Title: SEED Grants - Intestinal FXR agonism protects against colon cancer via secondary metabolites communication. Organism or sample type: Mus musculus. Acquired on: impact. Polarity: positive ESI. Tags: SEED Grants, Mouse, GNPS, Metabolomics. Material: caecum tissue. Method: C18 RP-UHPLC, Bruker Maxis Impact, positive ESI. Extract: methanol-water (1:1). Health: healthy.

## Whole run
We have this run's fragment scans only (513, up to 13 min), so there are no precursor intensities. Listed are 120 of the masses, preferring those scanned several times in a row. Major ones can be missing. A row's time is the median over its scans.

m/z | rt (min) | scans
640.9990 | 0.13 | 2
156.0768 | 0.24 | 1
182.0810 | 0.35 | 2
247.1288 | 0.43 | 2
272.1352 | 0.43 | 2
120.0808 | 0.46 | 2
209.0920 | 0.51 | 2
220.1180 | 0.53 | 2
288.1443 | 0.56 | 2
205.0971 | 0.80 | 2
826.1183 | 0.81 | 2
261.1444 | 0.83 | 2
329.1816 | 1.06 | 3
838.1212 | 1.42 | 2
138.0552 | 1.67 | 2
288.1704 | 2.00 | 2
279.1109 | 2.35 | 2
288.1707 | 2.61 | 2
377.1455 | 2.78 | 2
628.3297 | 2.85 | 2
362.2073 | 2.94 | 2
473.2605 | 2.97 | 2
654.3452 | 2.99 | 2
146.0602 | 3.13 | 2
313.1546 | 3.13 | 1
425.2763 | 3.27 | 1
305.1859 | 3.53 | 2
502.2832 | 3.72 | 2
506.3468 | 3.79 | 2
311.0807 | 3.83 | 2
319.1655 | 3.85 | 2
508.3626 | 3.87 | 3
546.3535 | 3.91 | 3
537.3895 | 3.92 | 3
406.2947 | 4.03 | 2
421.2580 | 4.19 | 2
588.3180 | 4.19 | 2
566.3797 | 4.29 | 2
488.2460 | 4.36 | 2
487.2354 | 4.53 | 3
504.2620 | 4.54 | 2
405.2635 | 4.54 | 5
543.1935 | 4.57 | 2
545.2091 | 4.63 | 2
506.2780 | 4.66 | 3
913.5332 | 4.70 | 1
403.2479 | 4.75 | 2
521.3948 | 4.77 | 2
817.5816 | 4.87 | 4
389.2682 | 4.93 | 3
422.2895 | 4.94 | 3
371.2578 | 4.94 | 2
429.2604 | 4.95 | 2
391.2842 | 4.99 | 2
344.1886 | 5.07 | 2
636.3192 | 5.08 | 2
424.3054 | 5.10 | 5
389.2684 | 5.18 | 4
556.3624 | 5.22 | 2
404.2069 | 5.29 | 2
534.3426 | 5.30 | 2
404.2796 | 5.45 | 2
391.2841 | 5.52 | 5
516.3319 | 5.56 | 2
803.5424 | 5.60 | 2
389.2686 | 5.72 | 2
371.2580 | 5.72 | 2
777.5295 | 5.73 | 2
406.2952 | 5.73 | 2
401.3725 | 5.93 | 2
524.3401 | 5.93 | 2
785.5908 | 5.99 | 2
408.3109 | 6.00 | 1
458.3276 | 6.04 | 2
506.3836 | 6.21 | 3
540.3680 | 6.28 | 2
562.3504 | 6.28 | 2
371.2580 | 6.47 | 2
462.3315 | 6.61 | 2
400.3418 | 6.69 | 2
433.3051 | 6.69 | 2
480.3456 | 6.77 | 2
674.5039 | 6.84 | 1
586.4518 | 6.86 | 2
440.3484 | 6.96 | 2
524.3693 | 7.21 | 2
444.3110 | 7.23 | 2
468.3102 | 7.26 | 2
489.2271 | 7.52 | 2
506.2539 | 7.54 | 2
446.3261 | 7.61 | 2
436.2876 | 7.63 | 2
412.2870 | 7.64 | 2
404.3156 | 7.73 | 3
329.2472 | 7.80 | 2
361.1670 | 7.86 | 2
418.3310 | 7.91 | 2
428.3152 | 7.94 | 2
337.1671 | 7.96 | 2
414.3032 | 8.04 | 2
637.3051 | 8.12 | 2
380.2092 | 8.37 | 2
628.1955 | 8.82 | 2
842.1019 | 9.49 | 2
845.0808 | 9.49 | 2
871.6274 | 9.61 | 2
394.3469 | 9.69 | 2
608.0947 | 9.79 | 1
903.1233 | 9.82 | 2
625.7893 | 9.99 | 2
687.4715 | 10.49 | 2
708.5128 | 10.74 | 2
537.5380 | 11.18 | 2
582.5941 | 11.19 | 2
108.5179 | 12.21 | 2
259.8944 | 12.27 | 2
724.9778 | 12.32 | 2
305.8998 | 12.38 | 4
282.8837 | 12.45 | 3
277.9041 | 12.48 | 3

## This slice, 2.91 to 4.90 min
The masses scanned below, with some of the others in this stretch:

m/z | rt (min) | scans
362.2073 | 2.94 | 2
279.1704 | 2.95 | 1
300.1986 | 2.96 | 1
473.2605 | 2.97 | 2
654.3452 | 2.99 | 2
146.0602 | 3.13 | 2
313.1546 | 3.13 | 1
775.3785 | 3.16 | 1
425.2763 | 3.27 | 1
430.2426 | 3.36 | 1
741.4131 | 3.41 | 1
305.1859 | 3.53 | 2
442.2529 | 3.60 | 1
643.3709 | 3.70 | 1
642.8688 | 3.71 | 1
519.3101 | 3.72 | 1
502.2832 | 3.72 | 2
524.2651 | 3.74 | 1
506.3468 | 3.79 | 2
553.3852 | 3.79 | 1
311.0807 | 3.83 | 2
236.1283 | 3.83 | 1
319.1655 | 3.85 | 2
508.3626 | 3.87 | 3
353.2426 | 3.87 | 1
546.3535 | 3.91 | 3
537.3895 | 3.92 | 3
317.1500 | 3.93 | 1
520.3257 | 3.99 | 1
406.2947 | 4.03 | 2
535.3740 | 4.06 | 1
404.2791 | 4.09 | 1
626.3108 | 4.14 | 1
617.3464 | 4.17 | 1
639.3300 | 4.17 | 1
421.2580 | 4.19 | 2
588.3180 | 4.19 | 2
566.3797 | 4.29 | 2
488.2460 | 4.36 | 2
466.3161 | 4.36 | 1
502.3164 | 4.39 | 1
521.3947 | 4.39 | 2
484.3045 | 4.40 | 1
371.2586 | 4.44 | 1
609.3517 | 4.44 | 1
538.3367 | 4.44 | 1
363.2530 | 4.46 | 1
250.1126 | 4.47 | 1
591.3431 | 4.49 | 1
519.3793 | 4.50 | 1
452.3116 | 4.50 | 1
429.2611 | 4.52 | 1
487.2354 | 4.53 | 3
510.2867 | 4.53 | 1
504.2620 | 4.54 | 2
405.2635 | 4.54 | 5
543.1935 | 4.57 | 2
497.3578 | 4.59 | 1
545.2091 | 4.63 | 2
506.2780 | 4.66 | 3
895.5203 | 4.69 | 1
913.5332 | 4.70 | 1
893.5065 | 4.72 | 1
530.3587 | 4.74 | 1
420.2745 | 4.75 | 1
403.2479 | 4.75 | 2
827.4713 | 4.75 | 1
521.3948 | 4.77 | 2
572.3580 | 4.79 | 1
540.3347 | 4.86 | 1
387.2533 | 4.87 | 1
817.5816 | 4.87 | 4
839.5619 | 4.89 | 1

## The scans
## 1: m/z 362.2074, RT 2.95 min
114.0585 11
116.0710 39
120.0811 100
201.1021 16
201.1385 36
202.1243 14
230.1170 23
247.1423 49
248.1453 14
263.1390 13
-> [M+H]+ of C19H27N3O4; a weak lead is Val-Phe-Pro, CC(C)C(N)C(=O)NC(Cc1ccccc1)C(=O)N1CCCC1C(=O)O or something close to it.
Assigned peaks:
  263.1390 = C14H19N2O3+ (loss of C5H9NO)
  230.1170 = C14H16NO2+ (loss of C5H12N2O2)
  201.1385 = C13H17N2+ (loss of C6H11NO4)
  201.1021 = C12H13N2O+ (loss of C7H15NO3)
  120.0811 = C8H10N+
  116.0710 = C5H10NO2+
Candidates for C19H27N3O4 [M+H]+, with the chance of each:
  Val-Phe-Pro, CC(C)C(N)C(=O)NC(Cc1ccccc1)C(=O)N1CCCC1C(=O)O 0.07
  Phe-Val-Pro, CC(C)C(NC(=O)C(N)Cc1ccccc1)C(=O)N1CCCC1C(=O)O 0.05
  not listed 0.88

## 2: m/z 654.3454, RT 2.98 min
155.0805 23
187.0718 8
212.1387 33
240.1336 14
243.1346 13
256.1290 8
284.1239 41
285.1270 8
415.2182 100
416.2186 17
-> No formula scored well. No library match.

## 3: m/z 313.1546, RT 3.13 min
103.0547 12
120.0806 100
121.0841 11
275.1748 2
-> [M+H]+ of C18H20N2O3: Phe-Phe, NC(Cc1ccccc1)C(=O)NC(Cc1ccccc1)C(=O)O, or an isomer much like it. Class: Carboxylic acids and derivatives.
Assigned peaks:
  120.0806 = C8H10N+ (loss of C10H11NO3)
  103.0547 = C8H7+

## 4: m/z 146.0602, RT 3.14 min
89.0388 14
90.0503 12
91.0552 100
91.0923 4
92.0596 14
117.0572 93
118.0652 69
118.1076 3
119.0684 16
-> Ion formula C9H8NO+; adduct and structure open.
Assigned peaks:
  118.0652 = C8H8N+ (loss of CO)
  117.0572 = C8H7N+•
  89.0388 = C7H5+ (loss of C2H3NO)

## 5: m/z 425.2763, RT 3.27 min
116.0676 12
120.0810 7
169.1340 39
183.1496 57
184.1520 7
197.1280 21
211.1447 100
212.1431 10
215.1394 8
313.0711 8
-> C21H37N4O5+; most likely C21H36N4O5 as [M+H]+. No structure assigned.
Assigned peaks:
  215.1394 = C10H19N2O3+
  212.1431 = C15H18N+
  211.1447 = C11H19N2O2+
  197.1280 = C10H17N2O2+
  183.1496 = C10H19N2O+
  169.1340 = C9H17N2O+
  120.0810 = C8H10N+
Candidates for C21H36N4O5 [M+H]+, with the chance of each:
  CC(C)CC(N)C(=O)N1CCCC1C(=O)NC(C(=O)N1CCCC1C(=O)O)C(C)C (in silico) 0.14
  CCC(C)C(N)C(=O)N1CCCC1C(=O)NC(C(=O)N1CCCC1C(=O)O)C(C)C (in silico) 0.04
  not listed 0.82

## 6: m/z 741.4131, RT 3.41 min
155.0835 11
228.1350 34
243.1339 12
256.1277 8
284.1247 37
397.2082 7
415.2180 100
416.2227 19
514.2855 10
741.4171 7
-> Best ion formula, uncertain: C33H57N8O11+.
Assigned peaks:
  741.4171 = precursor
  243.1339 = C11H19N2O4+
  228.1350 = C10H18N3O3+

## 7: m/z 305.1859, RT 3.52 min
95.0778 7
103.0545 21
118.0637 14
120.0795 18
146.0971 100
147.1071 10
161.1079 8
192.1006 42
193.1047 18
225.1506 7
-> C17H25N2O3+; most likely C17H24N2O3 as [M+H]+. No structure assigned.
Assigned peaks:
  161.1079 = C10H13N2+ (loss of C7H12O3)
  146.0971 = C10H12N+ (loss of C7H13NO3)
  103.0545 = C8H7+

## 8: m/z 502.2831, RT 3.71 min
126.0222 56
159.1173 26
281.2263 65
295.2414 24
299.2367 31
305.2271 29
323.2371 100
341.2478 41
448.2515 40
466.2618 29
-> C25H44NO7S+; most likely C25H43NO7S as [M+H]+. No structure assigned. Class: Steroids and steroid derivatives.
Assigned peaks:
  466.2618 = C25H40NO5S+ (loss of 2 H2O)
  448.2515 = C25H38NO4S+ (loss of 3 H2O)
  341.2478 = C23H33O2+
  323.2371 = C23H31O+
  305.2271 = C23H29+
  299.2367 = C21H31O+
  295.2414 = C22H31+
  159.1173 = C12H15+
  126.0222 = C2H8NO3S+
Candidates for C25H43NO7S [M+H]+, with the chance of each:
  CC(CC(=O)NCCS(=O)(=O)O)C1CCC2C3C(O)C(O)C4CC(O)CCC4(C)C3CCC12C (in silico) 0.21
  CC12CCC(O)CC1CC(O)C1C2CC(O)C2(C)C(CCCC(=O)NCCS(=O)(=O)O)CCC12 0.05
  CC(CC(=O)NCCS(=O)(=O)O)C1CCC2C3C(O)CC4CC(O)CCC4(C)C3CC(O)C12C 0.03
  not listed 0.71

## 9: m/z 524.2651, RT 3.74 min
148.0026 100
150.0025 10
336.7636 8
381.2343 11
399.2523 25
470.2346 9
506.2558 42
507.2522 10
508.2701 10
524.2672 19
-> Elutes with scan 8, and together they fit one molecule, C25H43NO7S, as [M+H]+ there and [M+Na]+ here. [M+Na]+ of C25H43NO7S; probably CC(CC(=O)NCCS(=O)(=O)O)C1CCC2C3C(O)CC4CC(O)CCC4(C)C3CC(O)C12C or a near isomer.
Assigned peaks:
  524.2672 = precursor
  506.2558 = C25H41NNaO6S+ (loss of H2O)
  399.2523 = C20H40NaO4S+ (loss of C5H3NO3)
  381.2343 = C21H35NO3S+•
  150.0025 = C3H4NO6+

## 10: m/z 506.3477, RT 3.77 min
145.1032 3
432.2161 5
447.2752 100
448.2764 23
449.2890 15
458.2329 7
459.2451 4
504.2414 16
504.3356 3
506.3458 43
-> Best ion formula, uncertain: C29H48NO6+.
Assigned peaks:
  506.3458 = precursor
  449.2890 = C26H41O6+ (loss of C3H7N)
  447.2752 = C26H39O6+ (loss of C3H9N)

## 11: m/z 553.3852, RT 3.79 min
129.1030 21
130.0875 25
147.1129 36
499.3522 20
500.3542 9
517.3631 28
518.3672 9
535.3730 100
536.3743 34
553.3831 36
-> C30H53N2O7+; most likely C30H52N2O7 as [M+H]+. No structure assigned.
Assigned peaks:
  553.3831 = precursor
  535.3730 = C30H51N2O6+ (loss of H2O)
  517.3631 = C30H49N2O5+ (loss of 2 H2O)
  499.3522 = C30H47N2O4+ (loss of 3 H2O)
  147.1129 = C6H15N2O2+
  129.1030 = C6H13N2O+
Candidates for C30H52N2O7 [M+H]+, with the chance of each:
  CC(CCC(=O)NC(CCCCN)C(=O)O)C1CCC2C3C(O)C(O)C4CC(O)CCC4(C)C3CC(O)C12C (in silico) 0.18
  not listed 0.82

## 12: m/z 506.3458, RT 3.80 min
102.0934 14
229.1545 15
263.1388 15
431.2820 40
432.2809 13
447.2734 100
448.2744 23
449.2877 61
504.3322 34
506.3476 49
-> Neutral losses: C3H9N to 447.2734. Candidate ion formulas, none certain: C29H48NO6+, score 0.16. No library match.

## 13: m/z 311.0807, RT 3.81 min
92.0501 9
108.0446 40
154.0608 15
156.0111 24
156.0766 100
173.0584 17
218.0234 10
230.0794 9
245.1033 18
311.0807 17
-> [M+H]+ of C12H14N4O4S, probably Sulfadimethoxine, COc1cc(NS(=O)(=O)c2ccc(N)cc2)nc(OC)n1.
Assigned peaks:
  311.0807 = precursor
  245.1033 = C12H13N4O2+ (loss of H2O2S)
  218.0234 = C6H8N3O4S+ (loss of C6H7N)
  173.0584 = C9H7N3O+•
  156.0766 = C6H10N3O2+ (loss of C6H5NO2S)
  156.0111 = C6H6NO2S+ (loss of C6H9N3O2)
  154.0608 = C6H8N3O2+ (loss of C6H7NO2S)
  108.0446 = C6H6NO+
  92.0501 = C6H6N+
Candidates for C12H14N4O4S [M+H]+, with the chance of each:
  Sulfadimethoxine, COc1cc(NS(=O)(=O)c2ccc(N)cc2)nc(OC)n1 0.78
  sulphamoprine, COc1cc(OC)nc(NS(=O)(=O)c2ccc(N)cc2)n1 0.09
  Sulfadoxine, COc1ncnc(NS(=O)(=O)c2ccc(N)cc2)c1OC 0.05
  not listed 0.08

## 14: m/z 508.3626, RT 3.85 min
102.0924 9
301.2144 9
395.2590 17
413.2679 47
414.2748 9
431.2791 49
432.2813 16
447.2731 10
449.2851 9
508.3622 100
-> Best ion formula, uncertain: C29H50NO6+.
Assigned peaks:
  508.3622 = precursor
  431.2791 = C26H39O5+
  414.2748 = C26H38O4+•
  413.2679 = C26H37O4+
  395.2590 = C26H35O3+

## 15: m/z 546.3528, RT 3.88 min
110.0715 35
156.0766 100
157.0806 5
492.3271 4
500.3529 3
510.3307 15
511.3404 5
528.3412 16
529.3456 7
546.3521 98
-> C30H48N3O6+; most likely C30H47N3O6 as [M+H]+. No structure assigned.
Assigned peaks:
  546.3521 = precursor
  528.3412 = C30H46N3O5+ (loss of H2O)
  510.3307 = C30H44N3O4+ (loss of 2 H2O)
  156.0766 = C6H10N3O2+
  110.0715 = C5H8N3+
Candidates for C30H47N3O6 [M+H]+, with the chance of each:
  His-CA, CC(CCC(=O)NC(Cc1cnc[nH]1)C(=O)O)C1CCC2C3C(O)CC4CC(O)CCC4(C)C3CC(O)C12C 0.14
  His-bMCA, CC(CCC(=O)NC(Cc1cnc[nH]1)C(=O)O)C1CCC2C3C(O)C(O)C4CC(O)CCC4(C)C3CCC12C (in silico) 0.08
  not listed 0.78

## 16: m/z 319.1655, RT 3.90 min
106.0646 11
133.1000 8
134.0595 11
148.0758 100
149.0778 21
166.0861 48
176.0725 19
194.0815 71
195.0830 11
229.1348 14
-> C17H23N2O4+; most likely C17H22N2O4 as [M+H]+. No structure assigned.
Assigned peaks:
  194.0815 = C10H12NO3+ (loss of C7H11NO)
  166.0861 = C9H12NO2+ (loss of C8H11NO2)
  148.0758 = C9H10NO+ (loss of C8H13NO3)
  134.0595 = C8H8NO+ (loss of C9H15NO3)
  106.0646 = C7H8N+

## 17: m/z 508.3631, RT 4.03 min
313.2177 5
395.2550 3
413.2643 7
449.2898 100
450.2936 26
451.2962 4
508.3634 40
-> Best ion formula, uncertain: C29H50NO6+. This scan alone may not settle the call.
Assigned peaks:
  508.3634 = precursor
  449.2898 = C26H41O6+ (loss of C3H9N)

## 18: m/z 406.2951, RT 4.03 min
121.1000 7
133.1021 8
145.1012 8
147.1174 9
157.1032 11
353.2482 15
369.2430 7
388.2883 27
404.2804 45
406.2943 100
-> Ion formula C24H40NO4+; adduct and structure open.

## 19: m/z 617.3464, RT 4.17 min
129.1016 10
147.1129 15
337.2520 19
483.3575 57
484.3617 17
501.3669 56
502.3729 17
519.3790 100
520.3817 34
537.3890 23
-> C30H53N2O9S+; most likely C30H52N2O9S as [M+H]+. No structure assigned. Class: Steroids and steroid derivatives.
Assigned peaks:
  537.3890 = C30H53N2O6+ (loss of SO3)
  519.3790 = C30H51N2O5+ (loss of H2O4S)
  147.1129 = C6H15N2O2+
  129.1016 = C6H13N2O+
Candidates for C30H52N2O9S [M+H]+, with the chance of each:
  CC(CCC(=O)NC(CCCCN)C(=O)O)C1CCC2C3C(O)CC4CC(OS(=O)(=O)O)CCC4(C)C3CC(O)C12C (in silico) 0.11
  not listed 0.89

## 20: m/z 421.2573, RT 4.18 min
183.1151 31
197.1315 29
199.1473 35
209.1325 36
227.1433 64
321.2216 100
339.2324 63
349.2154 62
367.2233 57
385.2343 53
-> Best ion formula, uncertain: C24H37O6+. This scan alone may not settle the call.
Assigned peaks:
  349.2154 = C24H29O2+
  339.2324 = C23H31O2+
  321.2216 = C23H29O+
  227.1433 = C16H19O+ (loss of C8H18O5)
  209.1325 = C16H17+
  199.1473 = C15H19+
  197.1315 = C15H17+

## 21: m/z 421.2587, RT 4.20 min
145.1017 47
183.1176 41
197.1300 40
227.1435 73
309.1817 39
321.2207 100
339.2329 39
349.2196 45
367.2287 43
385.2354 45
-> Ion formula C24H37O6+; adduct and structure open. This scan alone may not settle the call.

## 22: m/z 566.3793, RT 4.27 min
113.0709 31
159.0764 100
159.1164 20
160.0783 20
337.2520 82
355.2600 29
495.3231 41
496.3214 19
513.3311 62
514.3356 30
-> C30H52N3O7+; most likely C30H51N3O7 as [M+H]+. No structure assigned. Class: Steroids and steroid derivatives.
Assigned peaks:
  513.3311 = C30H45N2O5+ (loss of 2 H2O + NH3)
  495.3231 = C30H43N2O4+
  355.2600 = C19H35N2O4+
  159.1164 = C12H15+
  159.0764 = C6H11N2O3+
  113.0709 = C5H9N2O+

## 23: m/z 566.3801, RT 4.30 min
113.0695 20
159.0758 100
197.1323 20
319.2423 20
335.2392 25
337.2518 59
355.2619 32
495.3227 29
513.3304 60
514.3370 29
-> C30H52N3O7+; most likely C30H51N3O7 as [M+H]+. No structure assigned. Class: Steroids and steroid derivatives.
Assigned peaks:
  513.3304 = C30H45N2O5+ (loss of 2 H2O + NH3)
  495.3227 = C30H43N2O4+
  197.1323 = C15H17+
  159.0758 = C6H11N2O3+

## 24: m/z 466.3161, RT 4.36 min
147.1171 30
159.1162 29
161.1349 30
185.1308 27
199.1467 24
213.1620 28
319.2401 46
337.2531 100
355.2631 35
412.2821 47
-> [M+H]+ of C26H43NO6: glycohyocholic acid, CC(CCC(=O)NCC(=O)O)C1CCC2C3C(O)C(O)C4CC(O)CCC4(C)C3CCC12C, or an isomer much like it. Class: Steroids and steroid derivatives.
Assigned peaks:
  412.2821 = C23H40O6+•
  355.2631 = C24H35O2+
  337.2531 = C24H33O+
  159.1162 = C12H15+
  147.1171 = C11H15+
Candidates for C26H43NO6 [M+H]+, with the chance of each:
  glycohyocholic acid, CC(CCC(=O)NCC(=O)O)C1CCC2C3C(O)C(O)C4CC(O)CCC4(C)C3CCC12C 0.24
  CC(CCC(=O)NCC(=O)O)C1CCC2C3CC(O)C4CC(O)CCC4(C)C3CC(O)C12C 0.10
  CC(CCC(=O)NCC(=O)O)C1CCC2C3(O)CCC4CC(O)CCC4(C)C3CC(O)C12C 0.05
  CC12CCC3C(CCC4CCC(O)C(O)C43C)C1CCC2C(CO)CCC(=O)NCC(=O)O 0.04
  CC(CCC(=O)NCC(=O)O)C1CCC2C3CC(O)C4(O)CC(O)CCC4(C)C3CCC12C 0.04
  not listed 0.53

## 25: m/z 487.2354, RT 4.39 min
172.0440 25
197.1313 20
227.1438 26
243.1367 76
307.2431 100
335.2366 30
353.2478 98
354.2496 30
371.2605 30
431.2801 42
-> Best ion formula, uncertain: C24H39O8S+.

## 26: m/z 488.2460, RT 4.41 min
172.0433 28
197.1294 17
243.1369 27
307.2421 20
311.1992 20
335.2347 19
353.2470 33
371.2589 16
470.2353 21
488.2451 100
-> Neutral losses: H2O to 470.2353. No formula scored well. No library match.

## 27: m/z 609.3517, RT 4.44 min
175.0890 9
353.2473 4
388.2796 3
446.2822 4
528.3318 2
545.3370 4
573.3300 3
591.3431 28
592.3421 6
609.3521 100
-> Neutral losses: H2O to 591.3431, 2 H2O to 573.3300, CH2O2 + H2O to 545.3370. No formula scored well. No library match.

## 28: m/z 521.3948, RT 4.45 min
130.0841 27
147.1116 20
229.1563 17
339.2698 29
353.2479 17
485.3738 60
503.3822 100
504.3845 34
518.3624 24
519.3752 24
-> C30H53N2O5+; most likely C30H52N2O5 as [M+H]+. No structure assigned.

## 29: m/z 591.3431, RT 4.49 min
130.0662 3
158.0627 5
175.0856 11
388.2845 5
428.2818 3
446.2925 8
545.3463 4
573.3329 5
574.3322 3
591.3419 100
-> Neutral losses: H2O to 573.3329. No formula scored well. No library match.

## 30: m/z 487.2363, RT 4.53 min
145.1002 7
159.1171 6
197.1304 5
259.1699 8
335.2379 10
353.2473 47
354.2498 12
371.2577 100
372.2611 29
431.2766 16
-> Best ion formula, uncertain: C24H39O8S+. This scan alone may not settle the call. Some main peaks are unassigned, so the spectrum may be mixed.

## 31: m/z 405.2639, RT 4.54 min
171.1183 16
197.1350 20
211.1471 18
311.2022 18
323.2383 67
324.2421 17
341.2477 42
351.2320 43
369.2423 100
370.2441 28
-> C24H37O5+; most likely C24H36O5 as [M+H]+. No structure assigned.

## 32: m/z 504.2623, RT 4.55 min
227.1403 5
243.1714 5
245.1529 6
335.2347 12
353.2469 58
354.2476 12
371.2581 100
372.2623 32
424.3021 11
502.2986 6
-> Ion formula C24H42NO8S+; adduct and structure open. This scan alone may not settle the call.

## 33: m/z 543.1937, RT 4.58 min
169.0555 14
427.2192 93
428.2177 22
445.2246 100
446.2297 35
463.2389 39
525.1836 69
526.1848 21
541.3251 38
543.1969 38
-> Neutral losses: H2O to 525.1836. Candidate ion formulas, none certain: C23H35N4O7S2+, score 0.14. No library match.

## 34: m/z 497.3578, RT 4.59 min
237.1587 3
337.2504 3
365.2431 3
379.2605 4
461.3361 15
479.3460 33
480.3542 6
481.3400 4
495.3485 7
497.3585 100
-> Best ion formula, uncertain: C27H49N2O6+.
Assigned peaks:
  497.3585 = precursor
  481.3400 = C27H47NO6+•
  480.3542 = C27H48N2O5+•
  479.3460 = C27H47N2O5+ (loss of H2O)
  461.3361 = C27H45N2O4+ (loss of 2 H2O)
  379.2605 = C21H35N2O4+ (loss of C6H14O2)
  365.2431 = C20H33N2O4+ (loss of C7H16O2)
  237.1587 = C13H21N2O2+

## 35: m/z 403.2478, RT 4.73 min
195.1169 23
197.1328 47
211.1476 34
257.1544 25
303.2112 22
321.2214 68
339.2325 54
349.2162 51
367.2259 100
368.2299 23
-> Neutral formula C24H34O5 ([M+H]+); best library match Dehydrocholic acid, SMILES CC(CCC(=O)O)C1CCC2C3C(=O)CC4CC(=O)CCC4(C)C3CC(=O)C12C.
Assigned peaks:
  367.2259 = C24H31O3+ (loss of 2 H2O)
  349.2162 = C24H29O2+ (loss of 3 H2O)
  339.2325 = C23H31O2+ (loss of CH2O2 + H2O)
  321.2214 = C23H29O+
  303.2112 = C23H27+
  257.1544 = C17H21O2+ (loss of C7H14O3)
  211.1476 = C16H19+ (loss of C8H16O5)
  197.1328 = C15H17+
  195.1169 = C15H15+

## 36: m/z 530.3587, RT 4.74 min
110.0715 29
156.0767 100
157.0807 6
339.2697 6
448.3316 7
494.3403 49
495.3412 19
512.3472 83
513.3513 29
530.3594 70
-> Level 2: His-DCA | C30H47N3O5 | [M+H]+ | CC(CCC(=O)NC(Cc1c[nH]cn1)C(=O)O)C1CCC2C3CCC4CC(O)CCC4(C)C3CC(O)C12C The spectrum does not separate it from His-CDCA (CC(CCC(=O)NC(Cc1c[nH]cn1)C(=O)O)C1CCC2C3C(O)CC4CC(O)CCC4(C)C3CCC12C).
Assigned peaks:
  530.3594 = precursor
  512.3472 = C30H46N3O4+ (loss of H2O)
  448.3316 = C29H42N3O+
  156.0767 = C6H10N3O2+
  110.0715 = C5H8N3+

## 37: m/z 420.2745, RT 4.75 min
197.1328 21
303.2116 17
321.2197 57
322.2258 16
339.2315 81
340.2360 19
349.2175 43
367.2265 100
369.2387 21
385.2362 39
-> Appears at about the same time as scan 35, and together they fit one molecule, C24H34O5, as [M+H]+ there and [M+NH4]+ here. [M+NH4]+ of C24H34O5; probably Dehydrocholic acid, CC(CCC(=O)O)C1CCC2C3C(=O)CC4CC(=O)CCC4(C)C3CC(=O)C12C or a near isomer.
Assigned peaks:
  385.2362 = C24H33O4+ (loss of H2O + NH3)
  367.2265 = C24H31O3+ (loss of 2 H2O + NH3)
  349.2175 = C24H29O2+
  339.2315 = C23H31O2+
  303.2116 = C23H27+
  197.1328 = C15H17+
Candidates for C24H34O5 [M+NH4]+, with the chance of each:
  Dehydrocholic acid, CC(CCC(=O)O)C1CCC2C3C(=O)CC4CC(=O)CCC4(C)C3CC(=O)C12C 0.35
  CC(CCC(=O)O)C1CCC2C3CC(=O)C4CC(=O)CCC4(C)C3CC(=O)C12C 0.17
  3,12,15-Trioxo-5beta-cholan-24-oic Acid, CC(CCC(=O)O)C1CC(=O)C2C3CCC4CC(=O)CCC4(C)C3CC(=O)C12C 0.08
  CC12C(=O)CC3C(C(=O)CC4(C)CC(=O)CCC34C)C1CCC2CCCC(=O)O 0.04
  not listed 0.36

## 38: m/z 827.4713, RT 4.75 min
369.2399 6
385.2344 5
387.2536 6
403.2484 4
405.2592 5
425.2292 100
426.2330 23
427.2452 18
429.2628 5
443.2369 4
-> Comes out with scan 35, and the two masses fit one molecule, C24H34O5, as [M+H]+ there and [2M+Na]+ here. So this ion is probably C48H68NaO10+.
Assigned peaks:
  443.2369 = C33H31O+
  429.2628 = C26H37O5+
  427.2452 = C24H36NaO5+
  425.2292 = C24H34NaO5+
  405.2592 = C22H38NaO5+
  403.2484 = C24H35O5+
  387.2536 = C24H35O4+
  385.2344 = C22H34NaO4+
  369.2399 = C22H34NaO3+

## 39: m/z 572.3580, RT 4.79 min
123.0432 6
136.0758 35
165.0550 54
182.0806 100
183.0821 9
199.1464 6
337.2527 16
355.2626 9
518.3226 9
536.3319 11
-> C33H50NO7+; most likely C33H49NO7 as [M+H]+. No structure assigned.
Assigned peaks:
  355.2626 = C24H35O2+
  337.2527 = C24H33O+
  182.0806 = C9H12NO3+
  165.0550 = C9H9O3+
  136.0758 = C8H10NO+
  123.0432 = C7H7O2+

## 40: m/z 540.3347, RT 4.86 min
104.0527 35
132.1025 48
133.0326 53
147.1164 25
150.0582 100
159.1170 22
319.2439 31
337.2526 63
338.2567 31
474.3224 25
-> Ion formula C29H50NO6S+; adduct and structure open. Class: Steroids and steroid derivatives.
Assigned peaks:
  474.3224 = C28H44NO5+
  319.2439 = C21H35S+
  159.1170 = C12H15+
  150.0582 = C5H12NO2S+
  147.1164 = C11H15+
  133.0326 = C5H9O2S+
  132.1025 = C6H14NO2+
  104.0527 = C4H10NS+
Candidates for C29H49NO6S [M+H]+, with the chance of each:
  Met-CA, CSCCC(NC(=O)CCC(C)C1CCC2C3C(O)CC4CC(O)CCC4(C)C3CC(O)C12C)C(=O)O 0.07
  Met-bMCA, CSCCC(NC(=O)CCC(C)C1CCC2C3C(O)C(O)C4CC(O)CCC4(C)C3CCC12C)C(=O)O (in silico) 0.05
  not listed 0.88

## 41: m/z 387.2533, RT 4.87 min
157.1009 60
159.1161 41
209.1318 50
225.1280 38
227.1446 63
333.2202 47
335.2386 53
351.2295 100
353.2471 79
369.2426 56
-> Ion formula C24H35O4+; adduct and structure open. May be an in-source fragment.

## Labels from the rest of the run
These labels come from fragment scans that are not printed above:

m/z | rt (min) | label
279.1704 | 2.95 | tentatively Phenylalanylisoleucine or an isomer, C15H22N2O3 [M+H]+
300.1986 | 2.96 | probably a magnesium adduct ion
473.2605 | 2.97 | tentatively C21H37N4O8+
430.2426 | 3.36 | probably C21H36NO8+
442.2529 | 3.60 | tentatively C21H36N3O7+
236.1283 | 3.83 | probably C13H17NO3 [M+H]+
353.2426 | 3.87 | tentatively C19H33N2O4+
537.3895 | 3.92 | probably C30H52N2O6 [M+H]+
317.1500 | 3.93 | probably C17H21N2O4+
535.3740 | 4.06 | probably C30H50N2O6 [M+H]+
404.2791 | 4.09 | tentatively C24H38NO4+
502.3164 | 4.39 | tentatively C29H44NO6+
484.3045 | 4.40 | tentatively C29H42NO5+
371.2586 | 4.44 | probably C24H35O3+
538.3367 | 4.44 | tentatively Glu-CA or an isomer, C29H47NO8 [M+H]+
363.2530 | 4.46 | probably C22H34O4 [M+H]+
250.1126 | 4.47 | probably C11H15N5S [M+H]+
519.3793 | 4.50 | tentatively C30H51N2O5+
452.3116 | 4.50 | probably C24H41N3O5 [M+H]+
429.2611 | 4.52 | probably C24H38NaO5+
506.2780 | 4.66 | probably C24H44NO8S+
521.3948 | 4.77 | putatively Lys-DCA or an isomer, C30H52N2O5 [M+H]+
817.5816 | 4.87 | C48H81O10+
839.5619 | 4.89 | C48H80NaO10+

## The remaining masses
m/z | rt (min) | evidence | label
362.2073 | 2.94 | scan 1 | tentatively Val-Phe-Pro or an isomer, C19H27N3O4 [M+H]+
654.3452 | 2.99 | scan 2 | unknown
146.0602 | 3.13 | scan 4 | C9H8NO+
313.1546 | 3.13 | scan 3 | Phe-Phe or an isomer, C18H20N2O3 [M+H]+
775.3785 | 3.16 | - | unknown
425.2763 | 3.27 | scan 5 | probably C21H36N4O5 [M+H]+
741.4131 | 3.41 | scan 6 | tentatively C33H57N8O11+
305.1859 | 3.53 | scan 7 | probably C17H24N2O3 [M+H]+
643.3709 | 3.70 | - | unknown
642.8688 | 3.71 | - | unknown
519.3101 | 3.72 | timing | probably [M+NH4]+ of the molecule that gives 524.2651 (C25H43NO7S)
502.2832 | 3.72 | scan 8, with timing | probably [M+H]+ of the molecule that gives 524.2651 (C25H43NO7S)
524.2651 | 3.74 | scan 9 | likely CC(CC(=O)NCCS(=O)(=O)O)C1CCC2C3C(O)CC4CC(O)CCC4(C)C3CC(O)C12C or an isomer, C25H43NO7S [M+Na]+
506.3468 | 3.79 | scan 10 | tentatively C29H48NO6+
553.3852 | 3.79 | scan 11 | probably C30H52N2O7 [M+H]+
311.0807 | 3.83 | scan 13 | likely Sulfadimethoxine, C12H14N4O4S [M+H]+, often an added standard
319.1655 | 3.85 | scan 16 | probably C17H22N2O4 [M+H]+
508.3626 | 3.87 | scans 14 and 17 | tentatively C29H50NO6+
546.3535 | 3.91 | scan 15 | probably C30H47N3O6 [M+H]+
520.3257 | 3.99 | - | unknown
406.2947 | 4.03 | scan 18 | probably C24H40NO4+
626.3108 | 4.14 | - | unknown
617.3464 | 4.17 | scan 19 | probably C30H52N2O9S [M+H]+
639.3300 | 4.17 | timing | probably [M+Na]+ of the molecule that gives 617.3464 (C30H52N2O9S)
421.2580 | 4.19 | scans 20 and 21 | tentatively C24H37O6+
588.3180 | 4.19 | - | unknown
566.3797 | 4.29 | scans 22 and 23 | probably C30H51N3O7 [M+H]+
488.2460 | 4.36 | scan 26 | unknown
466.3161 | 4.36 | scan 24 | glycohyocholic acid or an isomer, C26H43NO6 [M+H]+
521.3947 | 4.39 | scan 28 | probably C30H52N2O5 [M+H]+
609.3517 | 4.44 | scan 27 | unknown
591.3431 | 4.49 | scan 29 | unknown
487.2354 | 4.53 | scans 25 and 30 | tentatively C24H39O8S+
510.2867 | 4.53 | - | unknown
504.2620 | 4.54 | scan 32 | probably C24H42NO8S+
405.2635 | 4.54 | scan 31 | probably C24H36O5 [M+H]+
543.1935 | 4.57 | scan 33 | unknown
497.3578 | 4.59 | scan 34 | tentatively C27H49N2O6+
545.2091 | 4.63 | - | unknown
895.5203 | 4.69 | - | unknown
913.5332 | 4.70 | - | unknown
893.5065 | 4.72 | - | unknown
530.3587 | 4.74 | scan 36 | putatively His-DCA or an isomer, C30H47N3O5 [M+H]+
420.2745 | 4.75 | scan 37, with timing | probably [M+NH4]+ of the molecule that gives 403.2479 (putatively Dehydrocholic acid)
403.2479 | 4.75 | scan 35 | putatively Dehydrocholic acid, C24H34O5 [M+H]+
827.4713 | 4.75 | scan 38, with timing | probably [2M+Na]+ of the molecule that gives 403.2479 (putatively Dehydrocholic acid)
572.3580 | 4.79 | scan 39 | probably C33H49NO7 [M+H]+
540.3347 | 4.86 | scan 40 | C29H50NO6S+
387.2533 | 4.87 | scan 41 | probably C24H35O4+

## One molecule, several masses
- At 3.74 min, 3 masses probably come from one molecule, likely CC(CC(=O)NCCS(=O)(=O)O)C1CCC2C3C(O)CC4CC(O)CCC4(C)C3CC(O)C12C or an isomer (C25H43NO7S): 524.2651 [M+Na]+, 502.2832 [M+H]+ and 519.3101 [M+NH4]+.
- At 4.17 min, 2 masses probably come from one molecule, C30H52N2O9S: 617.3464 [M+H]+ and 639.3300 [M+Na]+.
- At 4.75 min, 3 masses probably come from one molecule, putatively Dehydrocholic acid (C24H34O5): 403.2479 [M+H]+, 420.2745 [M+NH4]+ and 827.4713 [2M+Na]+.